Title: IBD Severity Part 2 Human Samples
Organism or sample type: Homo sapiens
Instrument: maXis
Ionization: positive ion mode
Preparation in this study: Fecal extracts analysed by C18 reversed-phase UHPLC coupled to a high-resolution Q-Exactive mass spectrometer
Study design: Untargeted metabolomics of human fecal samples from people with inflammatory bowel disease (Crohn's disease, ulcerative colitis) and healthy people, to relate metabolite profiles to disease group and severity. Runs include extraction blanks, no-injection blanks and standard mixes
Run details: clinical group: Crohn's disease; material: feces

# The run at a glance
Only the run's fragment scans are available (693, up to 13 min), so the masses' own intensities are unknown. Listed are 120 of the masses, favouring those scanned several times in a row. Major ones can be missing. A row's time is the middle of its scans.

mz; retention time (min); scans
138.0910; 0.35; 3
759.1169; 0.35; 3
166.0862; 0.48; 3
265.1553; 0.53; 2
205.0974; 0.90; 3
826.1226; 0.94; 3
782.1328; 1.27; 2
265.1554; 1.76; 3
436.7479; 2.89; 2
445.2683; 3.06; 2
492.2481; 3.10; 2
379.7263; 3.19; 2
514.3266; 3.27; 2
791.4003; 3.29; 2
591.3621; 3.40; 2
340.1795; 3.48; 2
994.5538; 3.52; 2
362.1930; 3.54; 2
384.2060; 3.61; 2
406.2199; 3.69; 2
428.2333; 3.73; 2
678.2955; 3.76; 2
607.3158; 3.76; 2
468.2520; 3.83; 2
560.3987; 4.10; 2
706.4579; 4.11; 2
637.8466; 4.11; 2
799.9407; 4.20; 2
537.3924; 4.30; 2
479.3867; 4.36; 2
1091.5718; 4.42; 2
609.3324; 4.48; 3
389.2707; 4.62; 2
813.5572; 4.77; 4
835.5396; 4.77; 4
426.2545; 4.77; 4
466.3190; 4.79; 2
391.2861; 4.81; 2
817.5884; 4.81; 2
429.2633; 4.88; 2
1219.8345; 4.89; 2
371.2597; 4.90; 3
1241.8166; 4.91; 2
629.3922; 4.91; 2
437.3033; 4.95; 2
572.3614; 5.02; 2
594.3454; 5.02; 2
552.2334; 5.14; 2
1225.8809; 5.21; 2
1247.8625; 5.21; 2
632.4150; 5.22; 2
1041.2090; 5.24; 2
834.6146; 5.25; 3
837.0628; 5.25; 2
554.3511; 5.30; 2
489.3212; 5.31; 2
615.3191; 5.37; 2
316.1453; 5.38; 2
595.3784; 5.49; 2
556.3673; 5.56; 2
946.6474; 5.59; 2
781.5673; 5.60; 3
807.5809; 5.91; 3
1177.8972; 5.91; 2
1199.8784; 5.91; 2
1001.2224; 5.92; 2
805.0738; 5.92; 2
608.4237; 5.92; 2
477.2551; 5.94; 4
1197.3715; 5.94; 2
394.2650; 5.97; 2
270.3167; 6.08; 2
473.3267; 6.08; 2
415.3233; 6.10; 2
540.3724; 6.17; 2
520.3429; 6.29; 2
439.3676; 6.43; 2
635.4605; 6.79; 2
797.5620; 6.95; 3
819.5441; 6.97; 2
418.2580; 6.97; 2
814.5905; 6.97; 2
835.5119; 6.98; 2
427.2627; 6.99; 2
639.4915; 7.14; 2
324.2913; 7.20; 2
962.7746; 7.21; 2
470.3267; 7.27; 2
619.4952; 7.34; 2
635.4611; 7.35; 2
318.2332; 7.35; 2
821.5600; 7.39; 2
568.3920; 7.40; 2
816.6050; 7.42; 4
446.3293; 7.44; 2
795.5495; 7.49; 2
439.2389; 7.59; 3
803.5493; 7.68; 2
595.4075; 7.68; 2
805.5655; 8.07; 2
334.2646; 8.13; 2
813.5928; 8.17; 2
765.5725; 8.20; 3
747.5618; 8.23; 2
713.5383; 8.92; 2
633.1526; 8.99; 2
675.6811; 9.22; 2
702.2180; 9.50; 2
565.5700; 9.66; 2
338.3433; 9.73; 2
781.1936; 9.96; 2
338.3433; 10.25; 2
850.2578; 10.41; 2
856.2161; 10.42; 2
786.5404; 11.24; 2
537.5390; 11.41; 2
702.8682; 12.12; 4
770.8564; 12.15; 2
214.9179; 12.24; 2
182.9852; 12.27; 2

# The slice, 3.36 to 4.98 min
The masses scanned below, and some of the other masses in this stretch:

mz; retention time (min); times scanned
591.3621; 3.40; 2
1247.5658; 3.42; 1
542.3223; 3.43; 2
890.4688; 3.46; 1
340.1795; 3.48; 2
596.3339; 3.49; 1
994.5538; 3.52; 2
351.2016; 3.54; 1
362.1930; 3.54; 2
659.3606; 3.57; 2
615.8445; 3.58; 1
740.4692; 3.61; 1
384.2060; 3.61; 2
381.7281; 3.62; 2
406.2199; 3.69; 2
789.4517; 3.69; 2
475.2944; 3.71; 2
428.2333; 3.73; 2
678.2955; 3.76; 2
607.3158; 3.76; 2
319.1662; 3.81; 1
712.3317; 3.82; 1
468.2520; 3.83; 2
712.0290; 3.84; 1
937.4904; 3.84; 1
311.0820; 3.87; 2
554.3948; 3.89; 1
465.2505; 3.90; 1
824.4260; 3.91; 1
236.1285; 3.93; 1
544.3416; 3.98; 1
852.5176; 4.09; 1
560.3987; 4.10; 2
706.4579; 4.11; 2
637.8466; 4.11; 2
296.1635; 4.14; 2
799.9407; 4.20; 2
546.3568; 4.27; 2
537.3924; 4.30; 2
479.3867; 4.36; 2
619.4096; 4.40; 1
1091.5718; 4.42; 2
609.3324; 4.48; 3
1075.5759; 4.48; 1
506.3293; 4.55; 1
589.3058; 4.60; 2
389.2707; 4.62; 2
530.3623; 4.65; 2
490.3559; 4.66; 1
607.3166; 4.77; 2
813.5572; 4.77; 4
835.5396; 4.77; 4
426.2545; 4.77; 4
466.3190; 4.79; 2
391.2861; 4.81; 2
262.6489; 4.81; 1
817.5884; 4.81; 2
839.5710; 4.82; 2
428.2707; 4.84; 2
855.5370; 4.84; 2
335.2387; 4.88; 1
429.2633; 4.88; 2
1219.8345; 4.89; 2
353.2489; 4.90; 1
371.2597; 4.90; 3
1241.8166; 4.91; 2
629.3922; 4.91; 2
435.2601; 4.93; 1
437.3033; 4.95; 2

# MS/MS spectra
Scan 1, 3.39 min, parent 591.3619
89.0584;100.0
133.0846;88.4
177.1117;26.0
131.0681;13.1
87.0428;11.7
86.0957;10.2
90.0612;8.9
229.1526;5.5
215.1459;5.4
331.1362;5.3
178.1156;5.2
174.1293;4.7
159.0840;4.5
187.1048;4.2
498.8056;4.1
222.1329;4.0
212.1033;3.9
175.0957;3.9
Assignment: Low-mass fragments fit 89.0584 C4H9O2+, 87.0428 C4H7O2+, 86.0957 C5H12N+.

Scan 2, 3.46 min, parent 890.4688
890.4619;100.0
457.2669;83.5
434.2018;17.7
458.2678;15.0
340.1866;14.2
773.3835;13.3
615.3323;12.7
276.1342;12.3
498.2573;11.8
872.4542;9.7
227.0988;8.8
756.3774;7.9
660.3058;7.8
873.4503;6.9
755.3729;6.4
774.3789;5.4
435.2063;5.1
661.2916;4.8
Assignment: Ion C41H64N9O13+, likely [M+H]+ of C41H63N9O13; structure open.

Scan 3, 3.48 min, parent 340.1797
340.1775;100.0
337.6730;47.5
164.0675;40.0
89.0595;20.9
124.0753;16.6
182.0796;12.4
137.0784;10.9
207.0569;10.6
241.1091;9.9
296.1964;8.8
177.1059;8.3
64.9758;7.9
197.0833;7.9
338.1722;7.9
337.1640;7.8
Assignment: Low-mass fragments fit 124.0753 C7H10NO+, 89.0595 C4H9O2+.

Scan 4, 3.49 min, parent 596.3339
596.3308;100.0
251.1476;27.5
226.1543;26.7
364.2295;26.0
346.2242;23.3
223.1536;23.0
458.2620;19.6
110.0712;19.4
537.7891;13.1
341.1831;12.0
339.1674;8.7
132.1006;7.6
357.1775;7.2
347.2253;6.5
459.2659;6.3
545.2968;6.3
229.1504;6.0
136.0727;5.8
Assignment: Unassigned.

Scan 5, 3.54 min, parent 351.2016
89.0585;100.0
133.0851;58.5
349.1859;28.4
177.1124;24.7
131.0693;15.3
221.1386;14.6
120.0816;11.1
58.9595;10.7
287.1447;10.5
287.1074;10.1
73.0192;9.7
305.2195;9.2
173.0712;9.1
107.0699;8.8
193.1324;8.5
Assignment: Low-mass fragments fit 107.0699 C4H11O3+, 89.0585 C4H9O2+.

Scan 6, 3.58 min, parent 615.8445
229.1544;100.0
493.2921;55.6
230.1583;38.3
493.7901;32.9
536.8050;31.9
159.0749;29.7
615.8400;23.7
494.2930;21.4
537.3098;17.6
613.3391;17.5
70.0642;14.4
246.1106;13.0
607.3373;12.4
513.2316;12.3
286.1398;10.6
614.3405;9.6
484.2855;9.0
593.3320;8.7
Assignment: Low-mass fragments fit 159.0749 C6H11N2O3+, 70.0642 C4H8N+.

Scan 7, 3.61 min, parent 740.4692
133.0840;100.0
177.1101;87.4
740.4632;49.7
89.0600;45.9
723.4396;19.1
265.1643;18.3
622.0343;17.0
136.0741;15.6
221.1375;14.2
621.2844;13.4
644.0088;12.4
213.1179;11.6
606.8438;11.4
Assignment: [M+NH4]+ of C32H66O17; best candidate, uncertain: HO-PEG16-OH, OCCOCCOCCOCCOCCOCCOCCOCCOCCOCCOCCOCCOCCOCCOCCOCCO. Class: Organooxygen compounds.
Structure candidates for C32H66O17 [M+NH4]+, most likely first:
HO-PEG16-OH, OCCOCCOCCOCCOCCOCCOCCOCCOCCOCCOCCOCCOCCOCCOCCOCCO: 0.59
something else: 0.41
Peaks:
89.0600: C4H9O2+
133.0840: C6H13O3+
177.1101: C8H17O4+
221.1375: C10H21O5+
265.1643: C12H25O6+
740.4632: C32H70NO17+ (precursor)

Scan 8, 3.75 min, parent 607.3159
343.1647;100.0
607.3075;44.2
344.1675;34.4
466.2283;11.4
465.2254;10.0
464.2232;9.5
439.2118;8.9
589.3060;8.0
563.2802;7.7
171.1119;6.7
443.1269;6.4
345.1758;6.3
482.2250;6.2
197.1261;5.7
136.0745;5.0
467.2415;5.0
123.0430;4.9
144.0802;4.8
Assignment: Tentative composition C33H43N4O7+. Class: Tetrapyrroles and derivatives.
Peaks:
123.0430: C7H7O2+
136.0745: C8H10NO+
144.0802: C10H10N+
171.1119: C8H15N2O2+
197.1261: C10H17N2O2+
465.2254: C28H33O6+
466.2283: C26H32N3O5+
482.2250: C26H32N3O6+
563.2802: C31H39N4O6+ (loss of C2H4O)
607.3075: C33H43N4O7+ (precursor)

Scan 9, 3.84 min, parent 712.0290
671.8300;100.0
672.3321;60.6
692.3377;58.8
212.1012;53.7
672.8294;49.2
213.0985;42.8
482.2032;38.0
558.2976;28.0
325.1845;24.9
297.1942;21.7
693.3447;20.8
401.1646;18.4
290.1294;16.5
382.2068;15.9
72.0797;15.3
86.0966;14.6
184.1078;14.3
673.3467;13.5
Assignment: Low-mass fragments fit 86.0966 C5H12N+, 72.0797 C4H10N+.

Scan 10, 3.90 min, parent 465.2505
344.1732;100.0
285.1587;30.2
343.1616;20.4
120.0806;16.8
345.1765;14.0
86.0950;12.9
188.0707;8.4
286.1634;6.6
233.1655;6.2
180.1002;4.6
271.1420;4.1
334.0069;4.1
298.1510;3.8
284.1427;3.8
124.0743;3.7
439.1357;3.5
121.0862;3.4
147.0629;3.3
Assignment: Low-mass fragments fit 120.0806 C8H10N+, 86.0950 C5H12N+.

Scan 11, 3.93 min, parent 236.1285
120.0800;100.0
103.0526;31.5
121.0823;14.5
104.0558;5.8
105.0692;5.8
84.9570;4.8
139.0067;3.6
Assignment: [M+H]+ of C13H17NO3; best candidate, uncertain: Phe-C4:0, CCCC(=O)NC(Cc1ccccc1)C(=O)O. Class: Carboxylic acids and derivatives.
Structure candidates for C13H17NO3 [M+H]+, most likely first:
Phe-C4:0, CCCC(=O)NC(Cc1ccccc1)C(=O)O: 0.56
2-(2-methylpropanoylamino)-3-phenylpropanoic acid, CC(C)C(=O)NC(Cc1ccccc1)C(=O)O: 0.06
something else: 0.38
Peaks:
103.0526: C8H7+
105.0692: C8H9+
120.0800: C8H10N+

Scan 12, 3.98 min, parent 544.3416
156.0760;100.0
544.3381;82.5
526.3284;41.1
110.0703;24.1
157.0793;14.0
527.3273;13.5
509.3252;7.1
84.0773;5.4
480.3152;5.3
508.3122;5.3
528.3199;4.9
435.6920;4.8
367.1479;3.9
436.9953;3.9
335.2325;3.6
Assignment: Ion C30H46N3O6+, likely [M+H]+ of C30H45N3O6; structure open. Class: Steroids and steroid derivatives. A better scan would help confirm this.
Structure candidates for C30H45N3O6 [M+H]+, most likely first:
CC(CCC(=O)NC(Cc1cnc[nH]1)C(=O)O)C1CCC2C3C(O)C(=O)C4CC(O)CCC4(C)C3CCC12C (in silico): 0.10
CC(CCC(=O)NC(Cc1cnc[nH]1)C(=O)O)C1CCC2C3C(=O)CC4CC(O)CCC4(C)C3CC(O)C12C (in silico): 0.03
something else: 0.87
Peaks:
110.0703: C5H8N3+
156.0760: C6H10N3O2+
508.3122: C30H42N3O4+ (loss of 2 H2O)
544.3381: C30H46N3O6+ (precursor)

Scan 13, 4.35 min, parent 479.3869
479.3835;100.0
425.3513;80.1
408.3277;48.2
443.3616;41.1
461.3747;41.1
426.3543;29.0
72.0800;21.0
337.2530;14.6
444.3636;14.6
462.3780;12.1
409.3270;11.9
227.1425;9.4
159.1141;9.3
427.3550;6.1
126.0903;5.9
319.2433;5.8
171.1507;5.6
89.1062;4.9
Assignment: Likely Putrescine-CA, CC(CCC(=O)NCCCCN)C1CCC2C3C(O)CC4CC(O)CCC4(C)C3CC(O)C12C or a close isomer (C28H50N2O4, [M+H]+). Class: Steroids and steroid derivatives.
Structure candidates for C28H50N2O4 [M+H]+, most likely first:
Putrescine-CA, CC(CCC(=O)NCCCCN)C1CCC2C3C(O)CC4CC(O)CCC4(C)C3CC(O)C12C: 0.48
CC(CCC(=O)NCCCCN)C1CCC2C3C(O)C(O)C4CC(O)CCC4(C)C3CCC12C (in silico): 0.03
something else: 0.49
Peaks:
72.0800: C4H10N+
89.1062: C4H13N2+
126.0903: C7H12NO+
227.1425: C16H19O+
409.3270: C25H45O4+ (loss of C3H6N2)
425.3513: C28H45N2O+ (loss of 3 H2O)
443.3616: C28H47N2O2+ (loss of 2 H2O)
479.3835: C28H51N2O4+ (precursor)

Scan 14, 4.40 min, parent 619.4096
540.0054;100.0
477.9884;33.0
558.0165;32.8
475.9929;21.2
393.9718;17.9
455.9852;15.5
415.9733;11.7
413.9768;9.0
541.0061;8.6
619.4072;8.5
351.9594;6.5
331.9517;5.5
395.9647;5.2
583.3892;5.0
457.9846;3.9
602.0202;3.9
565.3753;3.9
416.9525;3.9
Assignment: Tentative composition C30H60NaO11+. Some main peaks are unassigned, so the spectrum may be mixed.

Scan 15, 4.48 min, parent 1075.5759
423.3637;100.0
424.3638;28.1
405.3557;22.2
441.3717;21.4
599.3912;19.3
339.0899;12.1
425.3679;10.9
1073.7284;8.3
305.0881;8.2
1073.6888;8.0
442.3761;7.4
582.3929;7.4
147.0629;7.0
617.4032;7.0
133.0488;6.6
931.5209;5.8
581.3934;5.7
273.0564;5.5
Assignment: The ion is C53H87O22+.

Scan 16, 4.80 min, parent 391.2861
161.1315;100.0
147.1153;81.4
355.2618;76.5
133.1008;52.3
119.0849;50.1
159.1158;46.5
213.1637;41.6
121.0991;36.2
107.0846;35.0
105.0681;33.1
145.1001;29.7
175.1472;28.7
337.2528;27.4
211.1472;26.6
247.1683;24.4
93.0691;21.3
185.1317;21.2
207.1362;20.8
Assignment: Ion C24H39O4+, likely [M+H]+ of C24H38O4; structure open. Class: Steroids and steroid derivatives.
Structure candidates, most likely first:
CC(CCC(=O)O)C1CCC2C3CC(=O)C4CC(O)CCC4(C)C3CCC12C as [M+H]+: 0.16
3beta,7beta-Dihydroxychol-5-en-24-oic Acid, CC(CCC(=O)O)C1CCC2C3C(O)C=C4CC(O)CCC4(C)C3CCC12C as [M+H]+: 0.06
Muricholic acid, CC(CCC(=O)O)C1CCC2C3C(O)C(O)C4CC(O)CCC4(C)C3CCC12C as [M+H-H2O]+: 0.04
12alpha-hydroxy-3-oxo-5beta-cholan-24-oate, CC(CCC(=O)O)C1CCC2C3CCC4CC(=O)CCC4(C)C3CC(O)C12C as [M+H]+: 0.04
something else: 0.70
Peaks:
93.0691: C7H9+
105.0681: C8H9+
107.0846: C8H11+
119.0849: C9H11+
133.1008: C10H13+
145.1001: C11H13+
147.1153: C11H15+
159.1158: C12H15+
161.1315: C12H17+
175.1472: C13H19+
185.1317: C14H17+
207.1362: C13H19O2+
211.1472: C16H19+
247.1683: C16H23O2+
355.2618: C24H35O2+ (loss of 2 H2O)

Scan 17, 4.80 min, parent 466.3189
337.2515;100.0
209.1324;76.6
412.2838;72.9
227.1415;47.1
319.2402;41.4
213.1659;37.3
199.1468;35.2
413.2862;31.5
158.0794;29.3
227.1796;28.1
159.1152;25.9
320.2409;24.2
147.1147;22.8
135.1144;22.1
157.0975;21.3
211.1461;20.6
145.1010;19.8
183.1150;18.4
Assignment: Likely glycocholic acid, CC(CCC(=O)NCC(=O)O)C1CCC2C3C(O)CC4CC(O)CCC4(C)C3CC(O)C12C (C26H43NO6, [M+H]+).
Structure candidates for C26H43NO6 [M+H]+, most likely first:
glycocholic acid, CC(CCC(=O)NCC(=O)O)C1CCC2C3C(O)CC4CC(O)CCC4(C)C3CC(O)C12C: 0.85
something else: 0.15
Peaks:
145.1010: C11H13+
158.0794: C7H12NO3+ from *C(C)CCC(=O)NCC(=O)O
159.1152: C12H15+
183.1150: C14H15+
199.1468: C15H19+
211.1461: C16H19+
227.1415: C16H19O+
319.2402: C24H31+
320.2409: C16H34NO5+
337.2515: C24H33O+
412.2838: C26H38NO3+ (loss of 3 H2O)

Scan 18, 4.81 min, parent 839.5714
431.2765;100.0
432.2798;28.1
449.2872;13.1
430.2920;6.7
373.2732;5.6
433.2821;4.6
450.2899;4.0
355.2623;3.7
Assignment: The ion is C48H80NaO10+.
Peaks:
373.2732: C24H37O3+
431.2765: C26H39O5+
449.2872: C26H41O6+

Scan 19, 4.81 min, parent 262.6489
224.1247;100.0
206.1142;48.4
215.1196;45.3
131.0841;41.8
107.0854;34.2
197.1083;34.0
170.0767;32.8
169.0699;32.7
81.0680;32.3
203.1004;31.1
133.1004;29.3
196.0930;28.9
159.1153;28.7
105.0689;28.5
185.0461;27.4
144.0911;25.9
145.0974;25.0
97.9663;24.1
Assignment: Unknown.

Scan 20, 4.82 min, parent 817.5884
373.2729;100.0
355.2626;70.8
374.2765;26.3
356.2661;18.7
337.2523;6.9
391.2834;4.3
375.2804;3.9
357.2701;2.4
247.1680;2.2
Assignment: The ion is C48H81O10+. Class: Steroids and steroid derivatives.
Peaks:
337.2523: C24H33O+
355.2626: C24H35O2+
373.2729: C24H37O3+
391.2834: C24H39O4+

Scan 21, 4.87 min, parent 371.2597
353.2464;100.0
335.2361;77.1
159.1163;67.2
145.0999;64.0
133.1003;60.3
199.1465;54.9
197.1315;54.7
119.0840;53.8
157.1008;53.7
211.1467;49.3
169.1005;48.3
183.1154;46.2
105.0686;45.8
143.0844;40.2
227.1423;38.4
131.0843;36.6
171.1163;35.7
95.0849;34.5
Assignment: The ion is C24H35O3+. Class: Steroids and steroid derivatives.
Peaks:
95.0849: C7H11+
105.0686: C8H9+
119.0840: C9H11+
131.0843: C10H11+
133.1003: C10H13+
143.0844: C11H11+
145.0999: C11H13+
157.1008: C12H13+
159.1163: C12H15+
169.1005: C13H13+
171.1163: C13H15+
183.1154: C14H15+
197.1315: C15H17+
199.1465: C15H19+
211.1467: C16H19+
227.1423: C16H19O+
335.2361: C24H31O+ (loss of 2 H2O)
353.2464: C24H33O2+ (loss of H2O)

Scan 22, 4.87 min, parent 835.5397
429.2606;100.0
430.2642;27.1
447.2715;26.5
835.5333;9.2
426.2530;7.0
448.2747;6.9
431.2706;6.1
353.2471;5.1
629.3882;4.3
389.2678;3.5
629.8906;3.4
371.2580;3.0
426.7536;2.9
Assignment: The ion is C48H76NaO10+.
Peaks:
353.2471: C24H33O2+
431.2706: C33H35+
447.2715: C26H39O6+
835.5333: C48H76NaO10+ (precursor)

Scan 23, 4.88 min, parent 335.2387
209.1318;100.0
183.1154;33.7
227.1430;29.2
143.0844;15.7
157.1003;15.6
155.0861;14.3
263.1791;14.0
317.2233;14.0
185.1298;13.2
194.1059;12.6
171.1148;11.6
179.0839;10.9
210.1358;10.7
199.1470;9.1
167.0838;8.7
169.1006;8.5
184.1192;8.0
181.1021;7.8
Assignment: The ion is C24H31O+. May be an in-source fragment.
Peaks:
143.0844: C11H11+
157.1003: C12H13+
167.0838: C13H11+
169.1006: C13H13+
171.1148: C13H15+
179.0839: C14H11+
183.1154: C14H15+
199.1470: C15H19+
209.1318: C16H17+
263.1791: C20H23+ (loss of C4H8O)
317.2233: C24H29+ (loss of H2O)

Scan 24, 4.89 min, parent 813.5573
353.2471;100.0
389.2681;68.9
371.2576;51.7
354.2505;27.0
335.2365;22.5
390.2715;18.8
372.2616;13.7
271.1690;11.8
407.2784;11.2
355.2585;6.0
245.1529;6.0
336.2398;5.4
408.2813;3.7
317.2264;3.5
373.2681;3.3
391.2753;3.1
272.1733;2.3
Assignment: The ion is C48H77O10+. Class: Steroids and steroid derivatives.
Peaks:
245.1529: C16H21O2+
335.2365: C24H31O+
353.2471: C24H33O2+
355.2585: C24H35O2+
371.2576: C24H35O3+
389.2681: C24H37O4+
407.2784: C24H39O5+

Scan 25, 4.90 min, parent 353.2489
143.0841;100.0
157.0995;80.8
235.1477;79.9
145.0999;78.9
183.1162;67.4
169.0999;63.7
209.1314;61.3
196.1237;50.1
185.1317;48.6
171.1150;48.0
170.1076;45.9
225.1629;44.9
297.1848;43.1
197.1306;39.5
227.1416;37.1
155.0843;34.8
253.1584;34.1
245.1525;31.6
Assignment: The ion is C24H33O2+. May be an in-source fragment.
Peaks:
143.0841: C11H11+
145.0999: C11H13+
155.0843: C12H11+
157.0995: C12H13+
169.0999: C13H13+
170.1076: C13H14+•
171.1150: C13H15+
183.1162: C14H15+
185.1317: C14H17+
196.1237: C15H16+•
197.1306: C15H17+
209.1314: C16H17+
225.1629: C17H21+
227.1416: C16H19O+
235.1477: C18H19+
245.1525: C16H21O2+
253.1584: C18H21O+

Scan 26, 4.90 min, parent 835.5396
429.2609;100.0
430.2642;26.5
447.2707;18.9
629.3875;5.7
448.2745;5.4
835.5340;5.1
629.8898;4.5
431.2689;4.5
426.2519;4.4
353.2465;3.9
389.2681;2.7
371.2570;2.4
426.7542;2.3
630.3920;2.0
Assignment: The ion is C48H76NaO10+. Class: Steroids and steroid derivatives.
Peaks:
429.2609: C26H37O5+
835.5340: C48H76NaO10+ (precursor)

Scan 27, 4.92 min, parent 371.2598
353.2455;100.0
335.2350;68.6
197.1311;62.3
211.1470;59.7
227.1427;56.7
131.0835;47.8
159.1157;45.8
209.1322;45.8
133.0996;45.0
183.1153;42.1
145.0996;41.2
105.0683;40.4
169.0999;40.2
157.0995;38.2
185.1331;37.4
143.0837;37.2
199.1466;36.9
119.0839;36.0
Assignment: The ion is C24H35O3+. Class: Steroids and steroid derivatives. May be an in-source fragment.
Peaks:
105.0683: C8H9+
119.0839: C9H11+
133.0996: C10H13+
143.0837: C11H11+
145.0996: C11H13+
157.0995: C12H13+
159.1157: C12H15+
169.0999: C13H13+
183.1153: C14H15+
197.1311: C15H17+
199.1466: C15H19+
209.1322: C16H17+
211.1470: C16H19+
227.1427: C16H19O+
335.2350: C24H31O+ (loss of 2 H2O)
353.2455: C24H33O2+ (loss of H2O)

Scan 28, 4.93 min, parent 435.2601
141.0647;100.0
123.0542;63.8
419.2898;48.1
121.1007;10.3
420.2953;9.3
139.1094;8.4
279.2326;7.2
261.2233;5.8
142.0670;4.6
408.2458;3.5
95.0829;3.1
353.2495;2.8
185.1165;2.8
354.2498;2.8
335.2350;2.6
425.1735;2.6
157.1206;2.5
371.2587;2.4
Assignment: Low-mass fragments fit 141.0647 C6H9N2O2+, 121.1007 C9H13+.

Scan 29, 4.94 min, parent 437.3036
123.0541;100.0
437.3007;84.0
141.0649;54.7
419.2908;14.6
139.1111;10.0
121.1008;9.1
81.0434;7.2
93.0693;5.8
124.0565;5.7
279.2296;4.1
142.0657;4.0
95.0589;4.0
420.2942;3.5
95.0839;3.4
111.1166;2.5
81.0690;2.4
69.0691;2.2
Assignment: Ion C24H41N2O5+, likely [M+H]+ of C24H40N2O5; structure open.
Peaks:
81.0434: C4H5N2+
93.0693: C7H9+
121.1008: C9H13+
123.0541: C6H7N2O+
139.1111: C9H15O+
141.0649: C6H9N2O2+
279.2296: C18H31O2+
437.3007: C24H41N2O5+ (precursor)

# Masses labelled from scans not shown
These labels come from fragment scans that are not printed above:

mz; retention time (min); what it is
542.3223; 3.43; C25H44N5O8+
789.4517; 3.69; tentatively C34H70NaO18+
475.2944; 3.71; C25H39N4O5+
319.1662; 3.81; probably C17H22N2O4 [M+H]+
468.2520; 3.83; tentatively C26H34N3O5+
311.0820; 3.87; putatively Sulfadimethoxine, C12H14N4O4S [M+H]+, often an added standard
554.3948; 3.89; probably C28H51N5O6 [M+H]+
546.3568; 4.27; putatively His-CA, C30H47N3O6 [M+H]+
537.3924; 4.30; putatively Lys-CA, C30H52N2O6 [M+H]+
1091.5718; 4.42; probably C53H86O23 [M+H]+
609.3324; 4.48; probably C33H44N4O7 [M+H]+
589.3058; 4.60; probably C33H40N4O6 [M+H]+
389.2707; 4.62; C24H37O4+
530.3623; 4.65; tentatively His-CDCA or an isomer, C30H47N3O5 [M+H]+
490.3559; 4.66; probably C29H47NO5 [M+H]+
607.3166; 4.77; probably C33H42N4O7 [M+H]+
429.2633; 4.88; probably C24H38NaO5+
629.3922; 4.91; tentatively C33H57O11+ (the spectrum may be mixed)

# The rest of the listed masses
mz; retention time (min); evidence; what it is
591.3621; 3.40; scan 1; no label
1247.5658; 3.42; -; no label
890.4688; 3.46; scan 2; probably C41H63N9O13 [M+H]+
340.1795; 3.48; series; probably a PEG-type polymer or detergent, in a series with steps of C2H4O
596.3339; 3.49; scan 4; no label
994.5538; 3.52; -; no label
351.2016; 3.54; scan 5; no label
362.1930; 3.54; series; probably a PEG-type polymer or detergent, in a series with steps of C2H4O
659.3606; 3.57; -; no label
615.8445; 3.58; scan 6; no label
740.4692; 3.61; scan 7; tentatively HO-PEG16-OH, C32H66O17 [M+NH4]+, usually a lab contaminant
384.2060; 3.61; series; probably a PEG-type polymer or detergent, in a series with steps of C2H4O
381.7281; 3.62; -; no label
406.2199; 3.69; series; probably a PEG-type polymer or detergent, in a series with steps of C2H4O
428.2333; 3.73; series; probably a PEG-type polymer or detergent, in a series with steps of C2H4O
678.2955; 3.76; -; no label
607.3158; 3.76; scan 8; tentatively C33H43N4O7+
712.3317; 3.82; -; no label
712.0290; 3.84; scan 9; no label
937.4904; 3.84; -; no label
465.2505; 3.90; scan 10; no label
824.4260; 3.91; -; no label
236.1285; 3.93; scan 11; tentatively Phe-C4:0, C13H17NO3 [M+H]+
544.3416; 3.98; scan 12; probably C30H45N3O6 [M+H]+
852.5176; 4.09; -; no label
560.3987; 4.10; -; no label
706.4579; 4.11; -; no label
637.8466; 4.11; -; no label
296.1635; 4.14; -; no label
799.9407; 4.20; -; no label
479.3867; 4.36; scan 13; likely Putrescine-CA or an isomer, C28H50N2O4 [M+H]+
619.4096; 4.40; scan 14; tentatively C30H60NaO11+ (the spectrum may be mixed)
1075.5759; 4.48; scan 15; probably C53H87O22+
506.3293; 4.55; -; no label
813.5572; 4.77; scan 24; C48H77O10+
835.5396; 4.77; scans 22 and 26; C48H76NaO10+
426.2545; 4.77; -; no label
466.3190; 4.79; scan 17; likely glycocholic acid, C26H43NO6 [M+H]+
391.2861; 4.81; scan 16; probably C24H38O4 [M+H]+
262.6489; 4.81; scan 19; no label
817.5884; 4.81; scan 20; C48H81O10+
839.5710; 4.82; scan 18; C48H80NaO10+
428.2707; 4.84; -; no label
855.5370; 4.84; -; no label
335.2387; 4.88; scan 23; C24H31O+
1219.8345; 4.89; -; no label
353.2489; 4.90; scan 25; C24H33O2+
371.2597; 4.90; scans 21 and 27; C24H35O3+
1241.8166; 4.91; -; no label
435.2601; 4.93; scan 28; no label
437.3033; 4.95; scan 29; probably C24H40N2O5 [M+H]+